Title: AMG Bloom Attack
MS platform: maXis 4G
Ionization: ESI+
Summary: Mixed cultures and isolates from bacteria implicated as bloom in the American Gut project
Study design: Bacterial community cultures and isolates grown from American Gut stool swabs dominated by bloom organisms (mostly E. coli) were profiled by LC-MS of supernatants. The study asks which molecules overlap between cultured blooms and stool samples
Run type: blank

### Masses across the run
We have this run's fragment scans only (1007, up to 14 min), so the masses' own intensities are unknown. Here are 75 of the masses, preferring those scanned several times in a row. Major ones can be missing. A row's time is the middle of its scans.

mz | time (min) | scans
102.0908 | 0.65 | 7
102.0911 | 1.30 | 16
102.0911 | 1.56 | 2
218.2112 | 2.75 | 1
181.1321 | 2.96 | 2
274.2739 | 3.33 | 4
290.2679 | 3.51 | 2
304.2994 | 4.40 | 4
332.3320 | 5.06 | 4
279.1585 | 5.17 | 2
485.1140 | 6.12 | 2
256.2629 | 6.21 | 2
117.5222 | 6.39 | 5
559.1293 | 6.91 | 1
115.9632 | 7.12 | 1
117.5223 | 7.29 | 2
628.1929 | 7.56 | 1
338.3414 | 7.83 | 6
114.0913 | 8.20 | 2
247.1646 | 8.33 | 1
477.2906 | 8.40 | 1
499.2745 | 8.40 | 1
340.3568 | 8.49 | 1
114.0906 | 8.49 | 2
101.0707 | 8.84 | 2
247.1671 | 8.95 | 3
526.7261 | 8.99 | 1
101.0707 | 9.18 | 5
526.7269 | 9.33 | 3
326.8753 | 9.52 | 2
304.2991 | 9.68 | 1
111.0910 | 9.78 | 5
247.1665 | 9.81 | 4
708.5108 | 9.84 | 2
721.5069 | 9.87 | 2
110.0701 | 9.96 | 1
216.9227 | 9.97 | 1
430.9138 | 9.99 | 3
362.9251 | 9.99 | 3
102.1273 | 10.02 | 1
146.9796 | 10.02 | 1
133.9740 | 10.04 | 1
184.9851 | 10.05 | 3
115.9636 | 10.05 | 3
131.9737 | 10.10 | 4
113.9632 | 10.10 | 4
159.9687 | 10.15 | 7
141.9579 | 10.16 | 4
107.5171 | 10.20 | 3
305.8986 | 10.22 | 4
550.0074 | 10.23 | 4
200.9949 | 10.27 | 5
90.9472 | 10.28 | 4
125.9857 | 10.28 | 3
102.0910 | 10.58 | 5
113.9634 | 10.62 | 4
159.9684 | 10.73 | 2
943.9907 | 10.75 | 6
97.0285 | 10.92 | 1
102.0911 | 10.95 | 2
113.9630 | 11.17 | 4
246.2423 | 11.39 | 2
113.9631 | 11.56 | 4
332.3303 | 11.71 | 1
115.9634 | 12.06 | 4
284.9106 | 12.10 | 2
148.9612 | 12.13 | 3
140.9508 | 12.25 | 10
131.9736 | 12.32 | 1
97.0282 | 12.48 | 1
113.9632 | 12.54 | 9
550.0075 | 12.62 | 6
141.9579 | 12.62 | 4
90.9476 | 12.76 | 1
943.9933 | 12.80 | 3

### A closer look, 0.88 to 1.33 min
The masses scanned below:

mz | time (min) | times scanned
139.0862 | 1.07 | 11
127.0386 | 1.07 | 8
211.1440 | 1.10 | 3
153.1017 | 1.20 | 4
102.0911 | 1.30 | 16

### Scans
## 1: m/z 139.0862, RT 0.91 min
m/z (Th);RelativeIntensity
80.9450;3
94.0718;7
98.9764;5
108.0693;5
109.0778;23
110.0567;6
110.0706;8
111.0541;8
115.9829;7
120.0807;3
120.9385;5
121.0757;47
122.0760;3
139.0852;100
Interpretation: Composition C7H11N2O+; not identified further. A better scan would help confirm this.

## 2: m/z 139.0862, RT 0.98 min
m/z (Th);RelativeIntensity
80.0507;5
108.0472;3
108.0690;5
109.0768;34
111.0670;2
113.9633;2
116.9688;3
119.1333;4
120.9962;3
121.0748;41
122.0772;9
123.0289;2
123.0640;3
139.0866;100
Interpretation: Likely formula C7H10N2O ([M+H]+, ion C7H11N2O+). Confidence 0.90.
Fragment ions: 80.0507 C5H6N+; 109.0768 C6H9N2+; 121.0748 C7H9N2+; 139.0866 precursor
Ranked candidates for C7H10N2O [M+H]+: 2-(3-methylpyrazin-2-yl)ethanol, Cc1nccnc1CCO 23%; 2-(6-methylpyrazin-2-yl)ethanol, Cc1cncc(CCO)n1 21%; 2-(5-methylpyrazin-2-yl)ethanol, Cc1cnc(CCO)cn1 5%; 3-(2-methyl-1H-imidazol-5-yl)prop-2-en-1-ol, Cc1ncc(C=CCO)[nH]1 3%; none of these 48%

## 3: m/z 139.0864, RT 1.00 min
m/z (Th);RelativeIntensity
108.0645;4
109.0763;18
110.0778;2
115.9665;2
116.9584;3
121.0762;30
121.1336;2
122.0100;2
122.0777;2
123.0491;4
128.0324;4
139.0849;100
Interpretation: Likely formula C7H10N2O ([M+H]+, ion C7H11N2O+). A better scan would help confirm this. Confidence 0.88.
Fragment ions: 109.0763 C6H9N2+; 121.0762 C7H9N2+; 139.0849 precursor

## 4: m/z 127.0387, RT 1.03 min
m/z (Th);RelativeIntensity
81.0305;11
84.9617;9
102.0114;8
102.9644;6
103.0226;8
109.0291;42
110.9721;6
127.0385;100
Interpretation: Composition C6H7O3+; not identified further. A better scan would help confirm this.

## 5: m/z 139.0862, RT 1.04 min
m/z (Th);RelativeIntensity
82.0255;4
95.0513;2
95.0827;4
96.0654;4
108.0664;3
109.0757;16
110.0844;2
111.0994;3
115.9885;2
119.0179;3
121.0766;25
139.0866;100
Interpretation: Likely formula C7H10N2O ([M+H]+, ion C7H11N2O+). Confidence 0.90.
Fragment ions: 109.0757 C6H9N2+; 121.0766 C7H9N2+; 139.0866 precursor
Ranked candidates for C7H10N2O [M+H]+: 2-(3-methylpyrazin-2-yl)ethanol, Cc1nccnc1CCO 23%; 2-(6-methylpyrazin-2-yl)ethanol, Cc1cncc(CCO)n1 21%; 2-(5-methylpyrazin-2-yl)ethanol, Cc1cnc(CCO)cn1 5%; 3-(2-methyl-1H-imidazol-5-yl)prop-2-en-1-ol, Cc1ncc(C=CCO)[nH]1 3%; none of these 48%

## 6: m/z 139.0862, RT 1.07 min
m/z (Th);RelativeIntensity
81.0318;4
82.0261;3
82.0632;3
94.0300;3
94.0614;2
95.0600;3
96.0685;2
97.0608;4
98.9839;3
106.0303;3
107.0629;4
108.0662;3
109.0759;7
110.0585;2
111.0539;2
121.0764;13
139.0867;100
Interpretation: Likely formula C7H10N2O ([M+H]+, ion C7H11N2O+). Confidence 0.70.
Fragment ions: 81.0318 C5H5O+; 82.0632 C5H8N+; 94.0300 C5H4NO+; 95.0600 C5H7N2+; 109.0759 C6H9N2+; 110.0585 C6H8NO+; 111.0539 C5H7N2O+; 121.0764 C7H9N2+; 139.0867 precursor

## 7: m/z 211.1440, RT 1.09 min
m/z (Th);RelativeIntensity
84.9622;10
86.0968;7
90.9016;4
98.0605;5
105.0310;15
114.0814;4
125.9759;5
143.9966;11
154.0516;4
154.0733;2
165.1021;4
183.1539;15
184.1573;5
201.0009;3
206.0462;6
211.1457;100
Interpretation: Composition C11H19N2O2+; not identified further. A better scan would help confirm this.

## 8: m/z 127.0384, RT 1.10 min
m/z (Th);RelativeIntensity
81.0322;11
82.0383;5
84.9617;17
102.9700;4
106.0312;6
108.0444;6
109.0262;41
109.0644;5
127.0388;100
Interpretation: Composition C6H7O3+; not identified further. A better scan would help confirm this.

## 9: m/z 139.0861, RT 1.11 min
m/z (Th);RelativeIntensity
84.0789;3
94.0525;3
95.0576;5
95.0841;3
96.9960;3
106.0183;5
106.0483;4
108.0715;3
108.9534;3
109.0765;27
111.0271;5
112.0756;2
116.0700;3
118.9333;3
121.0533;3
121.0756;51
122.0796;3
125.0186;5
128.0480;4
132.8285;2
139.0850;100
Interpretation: Likely formula C7H10N2O ([M+H]+, ion C7H11N2O+). A better scan would help confirm this. Confidence 0.88.
Fragment ions: 84.0789 C5H10N+; 109.0765 C6H9N2+; 112.0756 C6H10NO+; 121.0756 C7H9N2+; 139.0850 precursor

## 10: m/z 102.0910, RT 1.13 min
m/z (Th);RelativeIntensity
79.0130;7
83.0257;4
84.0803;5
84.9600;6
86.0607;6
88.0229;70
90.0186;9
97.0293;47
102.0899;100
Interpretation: No annotation.

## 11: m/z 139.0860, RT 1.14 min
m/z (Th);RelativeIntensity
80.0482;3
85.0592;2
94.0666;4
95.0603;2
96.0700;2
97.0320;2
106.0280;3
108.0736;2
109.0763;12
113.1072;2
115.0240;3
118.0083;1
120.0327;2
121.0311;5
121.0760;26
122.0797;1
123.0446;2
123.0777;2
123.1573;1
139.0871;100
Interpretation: Likely formula C7H10N2O ([M+H]+, ion C7H11N2O+). A better scan would help confirm this. Confidence 0.88.
Fragment ions: 80.0482 C5H6N+; 94.0666 C6H8N+; 95.0603 C5H7N2+; 109.0763 C6H9N2+; 121.0760 C7H9N2+; 139.0871 precursor

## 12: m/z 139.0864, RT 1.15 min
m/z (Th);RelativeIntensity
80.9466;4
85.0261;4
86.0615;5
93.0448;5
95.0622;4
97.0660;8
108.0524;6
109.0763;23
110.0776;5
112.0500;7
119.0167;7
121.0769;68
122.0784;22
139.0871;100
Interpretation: Likely formula C7H10N2O ([M+H]+, ion C7H11N2O+). A better scan would help confirm this. Confidence 0.87.
Fragment ions: 86.0615 C4H8NO+; 93.0448 C5H5N2+; 97.0660 C6H9O+; 109.0763 C6H9N2+; 121.0769 C7H9N2+; 139.0871 precursor
Ranked candidates for C7H10N2O [M+H]+: 2-(3-methylpyrazin-2-yl)ethanol, Cc1nccnc1CCO 27%; 2-(6-methylpyrazin-2-yl)ethanol, Cc1cncc(CCO)n1 19%; 2-(5-methylpyrazin-2-yl)ethanol, Cc1cnc(CCO)cn1 4%; 3-(2-methyl-1H-imidazol-5-yl)prop-2-en-1-ol, Cc1ncc(C=CCO)[nH]1 3%; none of these 47%

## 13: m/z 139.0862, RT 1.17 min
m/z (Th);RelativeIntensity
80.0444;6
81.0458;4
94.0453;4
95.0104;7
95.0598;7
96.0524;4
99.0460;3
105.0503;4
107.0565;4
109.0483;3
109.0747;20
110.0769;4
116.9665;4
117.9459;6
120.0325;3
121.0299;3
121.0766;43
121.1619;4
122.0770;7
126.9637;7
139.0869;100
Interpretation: Likely formula C7H10N2O ([M+H]+, ion C7H11N2O+). Confidence 0.78.
Fragment ions: 81.0458 C4H5N2+; 95.0598 C5H7N2+; 109.0747 C6H9N2+; 121.0766 C7H9N2+; 139.0869 precursor
Ranked candidates for C7H10N2O [M+H]+: 1,4,5,6-tetrahydrocyclopenta[d]imidazol-5-ylmethanol, OCC1Cc2nc[nH]c2C1 17%; 2-(1H-imidazol-2-yl)but-3-en-1-ol, C=CC(CO)c1ncc[nH]1 6%; 3-(1H-imidazol-2-yl)but-2-en-1-ol, CC(=CCO)c1ncc[nH]1 6%; none of these 71%

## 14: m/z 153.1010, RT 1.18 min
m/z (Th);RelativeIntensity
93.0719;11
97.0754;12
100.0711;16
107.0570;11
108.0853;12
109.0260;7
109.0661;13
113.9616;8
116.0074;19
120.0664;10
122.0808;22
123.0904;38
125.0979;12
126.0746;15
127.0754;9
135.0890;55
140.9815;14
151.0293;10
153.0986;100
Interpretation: Losses from the precursor: H2O to 135.0890, CH2O to 123.0904.

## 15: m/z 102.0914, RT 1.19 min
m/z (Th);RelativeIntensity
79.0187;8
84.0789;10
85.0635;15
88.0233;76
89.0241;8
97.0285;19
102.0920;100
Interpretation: Losses from the precursor: NH3 to 85.0635.

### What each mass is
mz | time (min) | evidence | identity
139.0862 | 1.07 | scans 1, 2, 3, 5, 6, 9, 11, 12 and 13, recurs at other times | probably C7H10N2O [M+H]+ (perhaps background, or a peak's tail)
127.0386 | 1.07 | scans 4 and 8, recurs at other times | probably C6H7O3+ (perhaps background, or a peak's tail)
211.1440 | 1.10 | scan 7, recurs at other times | probably C11H19N2O2+ (perhaps background, or a peak's tail)
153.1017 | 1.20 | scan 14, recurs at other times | unassigned (perhaps background, or a peak's tail)
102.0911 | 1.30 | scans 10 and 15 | unassigned